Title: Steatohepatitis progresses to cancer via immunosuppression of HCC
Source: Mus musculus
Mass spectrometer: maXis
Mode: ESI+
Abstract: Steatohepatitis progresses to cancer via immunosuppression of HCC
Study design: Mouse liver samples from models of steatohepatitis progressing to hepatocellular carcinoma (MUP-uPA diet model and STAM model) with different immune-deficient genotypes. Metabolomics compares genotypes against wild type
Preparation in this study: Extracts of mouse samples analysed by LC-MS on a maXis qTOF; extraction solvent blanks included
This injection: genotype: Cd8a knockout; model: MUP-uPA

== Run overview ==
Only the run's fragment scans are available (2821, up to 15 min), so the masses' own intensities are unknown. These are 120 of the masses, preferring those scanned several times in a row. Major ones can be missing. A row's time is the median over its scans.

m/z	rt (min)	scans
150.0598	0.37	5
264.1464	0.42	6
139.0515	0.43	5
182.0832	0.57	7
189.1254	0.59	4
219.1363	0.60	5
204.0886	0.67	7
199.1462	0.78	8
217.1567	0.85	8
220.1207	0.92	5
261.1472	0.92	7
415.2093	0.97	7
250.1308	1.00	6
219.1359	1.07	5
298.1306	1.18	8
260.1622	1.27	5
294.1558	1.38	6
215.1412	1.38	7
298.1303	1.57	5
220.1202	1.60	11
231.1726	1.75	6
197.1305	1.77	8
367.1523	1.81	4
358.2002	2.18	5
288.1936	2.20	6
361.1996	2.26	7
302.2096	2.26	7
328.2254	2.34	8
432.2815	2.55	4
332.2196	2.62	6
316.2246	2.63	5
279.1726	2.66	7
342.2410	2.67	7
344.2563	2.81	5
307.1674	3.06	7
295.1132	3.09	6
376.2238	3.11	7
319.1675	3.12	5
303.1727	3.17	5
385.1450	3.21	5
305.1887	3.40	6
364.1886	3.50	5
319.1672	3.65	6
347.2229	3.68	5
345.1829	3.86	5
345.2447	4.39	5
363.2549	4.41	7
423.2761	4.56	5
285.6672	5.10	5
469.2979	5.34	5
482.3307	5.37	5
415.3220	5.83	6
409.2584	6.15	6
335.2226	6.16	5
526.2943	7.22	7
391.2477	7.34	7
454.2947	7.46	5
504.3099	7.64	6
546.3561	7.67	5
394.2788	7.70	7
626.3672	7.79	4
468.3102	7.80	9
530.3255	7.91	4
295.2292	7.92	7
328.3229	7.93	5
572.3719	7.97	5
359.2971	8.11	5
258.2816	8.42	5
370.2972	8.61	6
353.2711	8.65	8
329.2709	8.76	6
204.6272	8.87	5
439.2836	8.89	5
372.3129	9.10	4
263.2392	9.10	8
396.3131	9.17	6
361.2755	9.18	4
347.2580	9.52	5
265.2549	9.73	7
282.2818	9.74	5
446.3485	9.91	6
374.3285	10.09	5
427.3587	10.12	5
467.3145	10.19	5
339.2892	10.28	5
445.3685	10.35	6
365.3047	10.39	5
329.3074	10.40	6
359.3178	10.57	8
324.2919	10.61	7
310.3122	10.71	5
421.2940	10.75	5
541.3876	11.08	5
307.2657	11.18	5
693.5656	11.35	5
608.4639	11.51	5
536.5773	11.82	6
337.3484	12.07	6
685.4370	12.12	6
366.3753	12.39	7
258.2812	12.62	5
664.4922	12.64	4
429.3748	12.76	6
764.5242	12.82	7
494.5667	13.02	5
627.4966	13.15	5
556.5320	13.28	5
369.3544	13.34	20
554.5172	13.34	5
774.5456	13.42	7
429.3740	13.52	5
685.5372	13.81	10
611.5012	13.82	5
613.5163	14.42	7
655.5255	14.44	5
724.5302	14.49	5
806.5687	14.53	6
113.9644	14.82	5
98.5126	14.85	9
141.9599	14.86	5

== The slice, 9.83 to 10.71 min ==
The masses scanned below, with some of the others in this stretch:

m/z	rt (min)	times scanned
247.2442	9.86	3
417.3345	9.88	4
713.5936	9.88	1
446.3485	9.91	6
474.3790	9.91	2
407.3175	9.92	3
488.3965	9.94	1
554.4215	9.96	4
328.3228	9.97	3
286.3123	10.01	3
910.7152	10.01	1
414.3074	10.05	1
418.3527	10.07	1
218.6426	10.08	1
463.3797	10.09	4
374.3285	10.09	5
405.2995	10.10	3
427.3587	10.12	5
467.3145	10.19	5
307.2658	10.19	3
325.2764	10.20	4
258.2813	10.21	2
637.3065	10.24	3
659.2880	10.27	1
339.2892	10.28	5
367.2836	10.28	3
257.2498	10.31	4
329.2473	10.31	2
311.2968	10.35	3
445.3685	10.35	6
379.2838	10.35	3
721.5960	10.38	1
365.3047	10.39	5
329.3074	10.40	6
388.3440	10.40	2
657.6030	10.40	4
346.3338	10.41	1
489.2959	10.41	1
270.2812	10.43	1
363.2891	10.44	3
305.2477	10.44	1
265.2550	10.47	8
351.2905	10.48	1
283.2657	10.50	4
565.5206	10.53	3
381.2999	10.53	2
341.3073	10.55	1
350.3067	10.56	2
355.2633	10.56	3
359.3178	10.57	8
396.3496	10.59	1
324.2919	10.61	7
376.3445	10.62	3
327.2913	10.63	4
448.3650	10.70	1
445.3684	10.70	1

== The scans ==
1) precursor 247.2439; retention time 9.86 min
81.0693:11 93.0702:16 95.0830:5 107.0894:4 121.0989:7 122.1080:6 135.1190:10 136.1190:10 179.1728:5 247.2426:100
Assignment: Ion formula C18H31+; adduct and structure open. Possibly formed in the source.
Fragment ions: 81.0693 C6H9+; 93.0702 C7H9+; 135.1190 C10H15+; 247.2426 precursor

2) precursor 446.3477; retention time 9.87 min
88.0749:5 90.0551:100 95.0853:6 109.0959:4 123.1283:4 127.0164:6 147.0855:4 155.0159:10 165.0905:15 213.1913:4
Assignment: Best ion formula, uncertain: C24H48NO6+. This scan alone may not settle the call.
Fragment ions: 88.0749 C4H10NO+; 90.0551 C3H8NO2+; 95.0853 C7H11+; 165.0905 C10H13O2+

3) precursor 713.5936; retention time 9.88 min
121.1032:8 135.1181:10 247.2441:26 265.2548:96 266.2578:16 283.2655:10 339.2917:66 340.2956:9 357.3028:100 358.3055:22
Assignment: Ion formula C42H81O8+; adduct and structure open. Class: Glycerolipids.
Fragment ions: 121.1032 C9H13+; 135.1181 C10H15+; 247.2441 C18H31+; 265.2548 C18H33O+; 283.2655 C18H35O2+; 339.2917 C21H39O3+; 357.3028 C21H41O4+

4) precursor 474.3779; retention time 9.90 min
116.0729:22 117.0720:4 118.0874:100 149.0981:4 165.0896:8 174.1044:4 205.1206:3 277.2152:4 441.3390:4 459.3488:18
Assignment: Best ion formula, uncertain: C26H52NO6+. This scan alone may not settle the call.
Fragment ions: 116.0729 C5H10NO2+; 118.0874 C5H12NO2+; 149.0981 C10H13O+

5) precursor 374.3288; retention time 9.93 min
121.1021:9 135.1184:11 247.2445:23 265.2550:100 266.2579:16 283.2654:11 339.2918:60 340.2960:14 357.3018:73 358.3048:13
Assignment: Lipid MG 18:1 (C21H40O4, [M+NH4]+); chains and positions are not fixed.
Fragment ions: 121.1021 C9H13+; 135.1184 C10H15+; 247.2445 C18H31+; 265.2550 C18H33O+; 283.2654 C18H35O2+; 339.2918 C21H39O3+; 357.3018 C21H41O4+

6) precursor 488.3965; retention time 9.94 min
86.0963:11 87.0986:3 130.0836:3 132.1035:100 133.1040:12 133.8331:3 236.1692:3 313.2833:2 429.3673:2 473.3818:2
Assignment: Best ion formula, uncertain: C27H54NO6+.
Fragment ions: 86.0963 C5H12N+; 132.1035 C6H14NO2+

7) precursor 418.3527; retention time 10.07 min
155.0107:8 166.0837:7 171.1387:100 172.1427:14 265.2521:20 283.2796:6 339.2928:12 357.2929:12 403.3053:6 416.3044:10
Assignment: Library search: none. Formula candidates: C23H48NO5+ 0.19.

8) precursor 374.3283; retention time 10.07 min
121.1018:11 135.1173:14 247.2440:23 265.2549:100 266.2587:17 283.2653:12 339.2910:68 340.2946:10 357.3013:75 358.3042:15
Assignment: Lipid MG 18:1 (C21H40O4, [M+NH4]+); chains and positions are not fixed.
Fragment ions: 121.1018 C9H13+; 135.1173 C10H15+; 247.2440 C18H31+; 265.2549 C18H33O+; 283.2653 C18H35O2+; 339.2910 C21H39O3+; 357.3013 C21H41O4+

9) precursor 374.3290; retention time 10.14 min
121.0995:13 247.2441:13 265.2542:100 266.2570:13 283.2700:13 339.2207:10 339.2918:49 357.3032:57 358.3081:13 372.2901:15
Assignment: Lipid MG 18:1 (C21H40O4, [M+NH4]+); chains and positions are not fixed.
Fragment ions: 247.2441 C18H31+; 265.2542 C18H33O+; 339.2918 C21H39O3+; 357.3032 C21H41O4+

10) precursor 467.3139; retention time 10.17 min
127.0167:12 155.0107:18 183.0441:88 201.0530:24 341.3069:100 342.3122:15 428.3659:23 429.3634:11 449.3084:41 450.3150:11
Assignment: Ion C23H48O7P+, likely [M+H]+ of C23H47O7P; structure open. Class: Glycerophospholipids.
Fragment ions: 127.0167 C2H8O4P+; 155.0107 C3H8O5P+; 201.0530 C5H14O6P+; 341.3069 C21H41O3+; 449.3084 C23H46O6P+
Possible structures for C23H47O7P [M+H]+ (probability): 0.15 CCCCCCCCCCCCCCCCCC(=O)OCC(O)COP(=O)(O)OCC (in silico); 0.06 CCCCCCCCCCCCCCCCCC(=O)OCC(O)COP(=O)(OC)OC (in silico); 0.79 none of these

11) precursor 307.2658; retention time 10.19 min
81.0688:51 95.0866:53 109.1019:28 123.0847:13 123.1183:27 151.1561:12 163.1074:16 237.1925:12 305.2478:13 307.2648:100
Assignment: Ion formula C20H35O2+; adduct and structure open.
Fragment ions: 81.0688 C6H9+; 95.0866 C7H11+; 109.1019 C8H13+; 123.1183 C9H15+; 307.2648 precursor

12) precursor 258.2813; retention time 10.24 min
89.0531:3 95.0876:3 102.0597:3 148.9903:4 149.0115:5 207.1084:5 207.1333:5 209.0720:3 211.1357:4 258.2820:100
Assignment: Best ion formula, uncertain: C16H36NO+. This scan alone may not settle the call.

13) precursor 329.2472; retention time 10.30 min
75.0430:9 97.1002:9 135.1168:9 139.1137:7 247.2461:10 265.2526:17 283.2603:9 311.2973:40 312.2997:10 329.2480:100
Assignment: Best ion formula, uncertain: C20H34NaO2+. This ion alone may not settle the call.

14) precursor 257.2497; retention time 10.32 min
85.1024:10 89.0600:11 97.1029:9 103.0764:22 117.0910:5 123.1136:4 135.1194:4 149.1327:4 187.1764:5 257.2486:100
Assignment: Ion C16H33O2+, likely [M+H]+ of C16H32O2; structure open. Class: Fatty Acyls.
Fragment ions: 85.1024 C6H13+; 97.1029 C7H13+; 103.0764 C5H11O2+; 117.0910 C6H13O2+; 135.1194 C10H15+; 257.2486 precursor
Possible structures for C16H32O2 [M+H]+ (probability): 0.25 Methyl pentadecanoate, CCCCCCCCCCCCCCC(=O)OC; 0.06 Ethyl myristate, CCCCCCCCCCCCCC(=O)OCC; 0.04 9,13-dimethyltetradecanoic acid, CC(C)CCCC(C)CCCCCCCC(=O)O; 0.03 Palmitic acid, CCCCCCCCCCCCCCCC(=O)O; 0.62 none of these

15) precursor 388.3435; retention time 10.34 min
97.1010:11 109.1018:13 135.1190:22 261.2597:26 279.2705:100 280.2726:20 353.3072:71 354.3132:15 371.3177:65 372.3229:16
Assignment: A weak lead: MG 19:1, C22H42O4, [M+NH4]+.
Fragment ions: 97.1010 C7H13+; 109.1018 C8H13+; 135.1190 C10H15+; 261.2597 C19H33+; 279.2705 C19H35O+; 353.3072 C22H41O3+; 371.3177 C22H43O4+

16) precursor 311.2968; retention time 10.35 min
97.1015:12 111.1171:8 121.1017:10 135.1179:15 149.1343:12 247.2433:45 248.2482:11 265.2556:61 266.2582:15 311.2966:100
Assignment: [M+H]+ of FA 18:1 ethyl ester, C20H38O2; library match, given at the level the spectrum supports. (fatty acid ester).
Fragment ions: 97.1015 C7H13+; 111.1171 C8H15+; 121.1017 C9H13+; 135.1179 C10H15+; 149.1343 C11H17+; 247.2433 C18H31+; 265.2556 C18H33O+; 311.2966 precursor

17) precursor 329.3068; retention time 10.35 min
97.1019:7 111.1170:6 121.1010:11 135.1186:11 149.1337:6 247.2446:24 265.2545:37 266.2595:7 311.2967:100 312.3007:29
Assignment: Level 3: related to the [M+H]+ ion of Methyl 12-hydroxyoctadecanoate, CCCCCCC(O)CCCCCCCCCCC(=O)OC, with +CH2 (+14.0157 Da). That gives C20H40O3 ([M+H]+). Reads as one more CH2 (methylated form or homolog). The scaffold is a hypothesis.
Fragment ions: 97.1019 C7H13+; 111.1170 C8H15+; 121.1010 C9H13+; 135.1186 C10H15+; 149.1337 C11H17+; 247.2446 C18H31+; 265.2545 C18H33O+; 311.2967 C20H39O2+

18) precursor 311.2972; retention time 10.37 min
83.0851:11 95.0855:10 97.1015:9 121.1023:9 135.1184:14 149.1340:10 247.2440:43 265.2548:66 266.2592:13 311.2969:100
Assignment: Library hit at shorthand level: FA 18:1 ethyl ester | C20H38O2 | [M+H]+.
Fragment ions: 83.0851 C6H11+; 95.0855 C7H11+; 97.1015 C7H13+; 121.1023 C9H13+; 135.1184 C10H15+; 149.1340 C11H17+; 247.2440 C18H31+; 265.2548 C18H33O+; 311.2969 precursor

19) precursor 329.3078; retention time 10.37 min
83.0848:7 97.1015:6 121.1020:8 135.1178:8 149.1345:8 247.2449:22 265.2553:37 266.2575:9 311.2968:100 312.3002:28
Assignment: Level 3: related to the [M+H]+ ion of Methyl 12-hydroxyoctadecanoate, CCCCCCC(O)CCCCCCCCCCC(=O)OC, with +CH2 (+14.0157 Da). Formula C20H40O3, [M+H]+. Reads as one more CH2 (methylated form or homolog). The formula is firmer than the structure.
Fragment ions: 83.0848 C6H11+; 97.1015 C7H13+; 121.1020 C9H13+; 135.1178 C10H15+; 149.1345 C11H17+; 247.2449 C18H31+; 265.2553 C18H33O+; 311.2968 C20H39O2+

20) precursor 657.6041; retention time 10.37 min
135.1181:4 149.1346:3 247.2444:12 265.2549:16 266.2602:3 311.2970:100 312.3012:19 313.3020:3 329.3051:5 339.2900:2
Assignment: Elutes with scan 17, and the two masses fit one molecule, C20H40O3, as [M+H]+ there and [2M+H]+ here. The ion is then C40H81O6+.
Fragment ions: 247.2444 C18H31+; 265.2549 C18H33O+; 311.2970 C20H39O2+; 329.3051 C20H41O3+

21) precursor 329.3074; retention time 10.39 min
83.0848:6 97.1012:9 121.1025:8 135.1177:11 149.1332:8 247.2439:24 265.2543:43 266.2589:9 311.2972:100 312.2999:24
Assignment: Level 3: related to the [M+H]+ ion of Methyl 12-hydroxyoctadecanoate, CCCCCCC(O)CCCCCCCCCCC(=O)OC, with +CH2 (+14.0157 Da). Formula C20H40O3, [M+H]+. Likely change: one more CH2 (methylated form or homolog). The scaffold is a hypothesis.
Fragment ions: 83.0848 C6H11+; 97.1012 C7H13+; 121.1025 C9H13+; 135.1177 C10H15+; 149.1332 C11H17+; 247.2439 C18H31+; 265.2543 C18H33O+; 311.2972 C20H39O2+

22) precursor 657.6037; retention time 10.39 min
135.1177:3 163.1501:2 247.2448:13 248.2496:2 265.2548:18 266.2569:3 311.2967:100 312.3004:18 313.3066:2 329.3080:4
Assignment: Appears at about the same time as scan 17, and together they fit one molecule, C20H40O3, as [M+H]+ there and [2M+H]+ here. So this ion is probably C40H81O6+.
Fragment ions: 247.2448 C18H31+; 265.2548 C18H33O+; 311.2967 C20H39O2+; 329.3080 C20H41O3+

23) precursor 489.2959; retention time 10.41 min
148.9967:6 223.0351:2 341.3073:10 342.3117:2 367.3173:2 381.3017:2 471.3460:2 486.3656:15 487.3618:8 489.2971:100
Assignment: Best ion formula, uncertain: C23H47NaO7P+. This scan alone may not settle the call.

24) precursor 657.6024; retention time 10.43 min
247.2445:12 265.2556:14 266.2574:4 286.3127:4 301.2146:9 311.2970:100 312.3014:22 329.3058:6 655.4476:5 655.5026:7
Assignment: Elutes with scan 17, and together they fit one molecule, C20H40O3, as [M+H]+ there and [2M+H]+ here. So this ion is probably C40H81O6+.
Fragment ions: 247.2445 C18H31+; 265.2556 C18H33O+; 311.2970 C20H39O2+; 329.3058 C20H41O3+

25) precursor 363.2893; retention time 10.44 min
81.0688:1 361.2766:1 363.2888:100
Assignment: Ion formula C21H40NaO3+; adduct and structure open. This ion alone may not settle the call.

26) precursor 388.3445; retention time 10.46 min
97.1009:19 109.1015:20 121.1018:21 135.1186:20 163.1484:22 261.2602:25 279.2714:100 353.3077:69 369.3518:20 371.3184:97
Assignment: Ion formula C22H46NO4+; adduct and structure open. Class: Glycerolipids.
Fragment ions: 97.1009 C7H13+; 109.1015 C8H13+; 121.1018 C9H13+; 135.1186 C10H15+; 163.1484 C12H19+; 261.2602 C19H33+; 279.2714 C19H35O+; 353.3077 C22H41O3+; 371.3184 C22H43O4+

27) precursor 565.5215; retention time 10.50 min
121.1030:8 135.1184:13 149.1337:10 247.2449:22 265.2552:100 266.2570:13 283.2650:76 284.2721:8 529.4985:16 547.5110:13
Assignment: Ion formula C36H69O4+; adduct and structure open. Class: Fatty Acyls.
Fragment ions: 121.1030 C9H13+; 135.1184 C10H15+; 149.1337 C11H17+; 247.2449 C18H31+; 265.2552 C18H33O+; 283.2650 C18H35O2+; 529.4985 C36H65O2+; 547.5110 C36H67O3+

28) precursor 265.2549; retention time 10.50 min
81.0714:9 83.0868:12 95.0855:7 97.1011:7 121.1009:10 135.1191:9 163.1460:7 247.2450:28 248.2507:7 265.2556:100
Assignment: Ion formula C18H33O+; adduct and structure open.
Fragment ions: 81.0714 C6H9+; 83.0868 C6H11+; 95.0855 C7H11+; 97.1011 C7H13+; 121.1009 C9H13+; 135.1191 C10H15+; 247.2450 C18H31+; 265.2556 precursor

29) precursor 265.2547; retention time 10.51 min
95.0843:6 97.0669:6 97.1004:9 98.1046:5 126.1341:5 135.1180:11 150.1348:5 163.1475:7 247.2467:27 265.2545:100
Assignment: Ion formula C18H33O+; adduct and structure open. Class: Fatty Acyls.
Fragment ions: 95.0843 C7H11+; 97.0669 C6H9O+; 97.1004 C7H13+; 135.1180 C10H15+; 163.1475 C12H19+; 247.2467 C18H31+; 265.2545 precursor

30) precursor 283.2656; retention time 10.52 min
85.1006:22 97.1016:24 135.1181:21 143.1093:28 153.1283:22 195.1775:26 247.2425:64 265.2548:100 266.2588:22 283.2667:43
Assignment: Ion formula C18H35O2+; adduct and structure open.
Fragment ions: 85.1006 C6H13+; 97.1016 C7H13+; 135.1181 C10H15+; 143.1093 C8H15O2+; 153.1283 C10H17O+; 195.1775 C13H23O+; 247.2425 C18H31+; 265.2548 C18H33O+; 283.2667 precursor

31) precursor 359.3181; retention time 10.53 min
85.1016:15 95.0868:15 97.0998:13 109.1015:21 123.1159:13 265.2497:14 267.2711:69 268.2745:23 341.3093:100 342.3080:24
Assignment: Ion formula C21H43O4+; adduct and structure open. Class: Glycerolipids.
Fragment ions: 85.1016 C6H13+; 95.0868 C7H11+; 109.1015 C8H13+; 123.1159 C9H15+; 267.2711 C18H35O+; 341.3093 C21H41O3+

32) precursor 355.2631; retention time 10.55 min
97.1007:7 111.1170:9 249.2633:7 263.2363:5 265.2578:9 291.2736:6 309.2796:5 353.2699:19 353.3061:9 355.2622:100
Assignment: Best ion formula, uncertain: C22H36NaO2+. This ion alone may not settle the call.

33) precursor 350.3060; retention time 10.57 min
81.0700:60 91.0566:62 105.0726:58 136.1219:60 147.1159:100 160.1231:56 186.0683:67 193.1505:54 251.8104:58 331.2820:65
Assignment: Best ion formula, uncertain: C22H40NO2+. This scan alone may not settle the call.

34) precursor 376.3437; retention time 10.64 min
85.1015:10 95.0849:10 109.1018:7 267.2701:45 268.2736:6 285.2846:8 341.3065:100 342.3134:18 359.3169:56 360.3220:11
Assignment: Likely the lipid MG 18:0 (C21H42O4, [M+NH4]+).
Fragment ions: 85.1015 C6H13+; 95.0849 C7H11+; 109.1018 C8H13+; 267.2701 C18H35O+; 341.3065 C21H41O3+; 359.3169 C21H43O4+

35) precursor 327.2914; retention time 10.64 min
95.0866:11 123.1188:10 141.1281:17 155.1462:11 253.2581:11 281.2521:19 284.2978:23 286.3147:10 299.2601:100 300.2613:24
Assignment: Ion C20H39O3+, likely [M+H]+ of C20H38O3; structure open.
Fragment ions: 95.0866 C7H11+; 123.1188 C9H15+; 141.1281 C9H17O+; 281.2521 C18H33O2+; 299.2601 C18H35O3+
Possible structures for C20H38O3 [M+H]+ (probability): 0.16 ethyl 10-oxooctadecanoate, CCCCCCCCC(=O)CCCCCCCCC(=O)OCC; 0.84 none of these

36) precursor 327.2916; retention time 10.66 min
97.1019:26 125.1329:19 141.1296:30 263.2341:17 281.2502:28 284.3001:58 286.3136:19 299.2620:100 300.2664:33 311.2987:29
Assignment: Best ion formula, uncertain: C20H39O3+.
Fragment ions: 97.1019 C7H13+; 125.1329 C9H17+; 141.1296 C9H17O+; 281.2502 C18H33O2+; 299.2620 C18H35O3+
Possible structures for C20H38O3 [M+H]+ (probability): 0.07 ethyl 8-(3-octyloxiran-2-yl)octanoate, CCCCCCCCC1OC1CCCCCCCC(=O)OCC; 0.04 ethyl 3-oxooctadecanoate, CCCCCCCCCCCCCCCC(=O)CC(=O)OCC; 0.89 none of these

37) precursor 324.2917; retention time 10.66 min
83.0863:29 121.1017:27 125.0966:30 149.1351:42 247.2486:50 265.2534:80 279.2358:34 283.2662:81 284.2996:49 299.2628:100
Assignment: Best ion formula, uncertain: C20H38NO2+. This scan alone may not settle the call.
Fragment ions: 83.0863 C6H11+; 121.1017 C9H13+; 125.0966 C8H13O+; 149.1351 C11H17+; 265.2534 C18H33O+; 279.2358 C18H31O2+; 283.2662 C18H35O2+

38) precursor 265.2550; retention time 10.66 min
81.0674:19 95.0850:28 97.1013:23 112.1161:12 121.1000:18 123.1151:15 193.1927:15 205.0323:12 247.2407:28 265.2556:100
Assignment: Best ion formula, uncertain: C18H33O+.

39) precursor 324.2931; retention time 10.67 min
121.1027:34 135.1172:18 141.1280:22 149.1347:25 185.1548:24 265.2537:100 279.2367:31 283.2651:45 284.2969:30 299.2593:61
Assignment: Best ion formula, uncertain: C20H38NO2+. This scan alone may not settle the call.
Fragment ions: 121.1027 C9H13+; 135.1172 C10H15+; 141.1280 C9H17O+; 149.1347 C11H17+; 185.1548 C11H21O2+; 265.2537 C18H33O+; 279.2367 C18H31O2+; 283.2651 C18H35O2+

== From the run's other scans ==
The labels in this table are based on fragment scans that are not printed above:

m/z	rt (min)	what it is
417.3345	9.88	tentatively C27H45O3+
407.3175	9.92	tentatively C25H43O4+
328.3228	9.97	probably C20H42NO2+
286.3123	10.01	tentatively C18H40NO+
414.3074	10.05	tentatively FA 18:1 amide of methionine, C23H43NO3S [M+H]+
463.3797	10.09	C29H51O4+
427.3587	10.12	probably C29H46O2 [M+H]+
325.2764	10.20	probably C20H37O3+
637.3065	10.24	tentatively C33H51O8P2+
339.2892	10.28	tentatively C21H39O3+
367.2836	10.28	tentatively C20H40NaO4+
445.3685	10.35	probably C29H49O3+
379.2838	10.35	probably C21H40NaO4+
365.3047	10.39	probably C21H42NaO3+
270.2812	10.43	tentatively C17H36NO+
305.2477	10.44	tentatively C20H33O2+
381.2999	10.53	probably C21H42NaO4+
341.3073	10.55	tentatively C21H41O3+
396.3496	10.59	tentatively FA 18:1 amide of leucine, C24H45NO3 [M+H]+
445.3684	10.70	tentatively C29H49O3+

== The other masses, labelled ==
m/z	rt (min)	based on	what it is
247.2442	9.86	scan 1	C18H31+
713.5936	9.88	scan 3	C42H81O8+
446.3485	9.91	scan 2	tentatively C24H48NO6+
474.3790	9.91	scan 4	tentatively C26H52NO6+
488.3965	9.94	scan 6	tentatively C27H54NO6+
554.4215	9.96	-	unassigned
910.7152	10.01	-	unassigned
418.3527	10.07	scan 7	unassigned
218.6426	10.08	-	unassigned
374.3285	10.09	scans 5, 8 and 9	MG 18:1, C21H40O4 [M+NH4]+
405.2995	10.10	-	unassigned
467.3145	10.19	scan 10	probably C23H47O7P [M+H]+
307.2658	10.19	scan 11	C20H35O2+
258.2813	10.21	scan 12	tentatively C16H36NO+
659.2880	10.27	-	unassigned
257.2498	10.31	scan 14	probably C16H32O2 [M+H]+
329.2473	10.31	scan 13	tentatively C20H34NaO2+
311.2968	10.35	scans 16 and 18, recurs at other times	putatively FA 18:1 ethyl ester, C20H38O2 [M+H]+ (perhaps background, or a peak's tail)
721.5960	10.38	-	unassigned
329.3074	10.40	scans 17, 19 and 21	probably C20H40O3 [M+H]+
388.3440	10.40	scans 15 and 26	tentatively MG 19:1, C22H42O4 [M+NH4]+
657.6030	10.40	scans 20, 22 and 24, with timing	probably [2M+H]+ of the molecule that gives 329.3074 (C20H40O3)
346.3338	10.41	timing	probably [M+NH4]+ of the molecule that gives 329.3074 (C20H40O3)
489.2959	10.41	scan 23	tentatively C23H47NaO7P+
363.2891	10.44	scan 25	probably C21H40NaO3+
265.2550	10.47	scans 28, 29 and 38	C18H33O+
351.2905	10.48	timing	probably [M+Na]+ of the molecule that gives 329.3074 (C20H40O3)
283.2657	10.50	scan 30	C18H35O2+
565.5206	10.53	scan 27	C36H69O4+
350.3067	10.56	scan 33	tentatively C22H40NO2+
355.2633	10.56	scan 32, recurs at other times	tentatively C22H36NaO2+ (perhaps background, or a peak's tail)
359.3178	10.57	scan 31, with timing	probably [M+H]+ of the molecule that gives 376.3445 (likely MG 18:0)
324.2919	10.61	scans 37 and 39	tentatively C20H38NO2+
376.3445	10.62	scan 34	likely MG 18:0, C21H42O4 [M+NH4]+
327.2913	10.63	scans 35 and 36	probably C20H38O3 [M+H]+
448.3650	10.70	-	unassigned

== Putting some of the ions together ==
- At 10.40 min, 4 masses probably come from one molecule, C20H40O3: 329.3074 [M+H]+, 351.2905 [M+Na]+, 346.3338 [M+NH4]+ and 657.6030 [2M+H]+.
- At 10.62 min, 2 masses probably come from one molecule, likely MG 18:0 (C21H42O4): 376.3445 [M+NH4]+ and 359.3178 [M+H]+.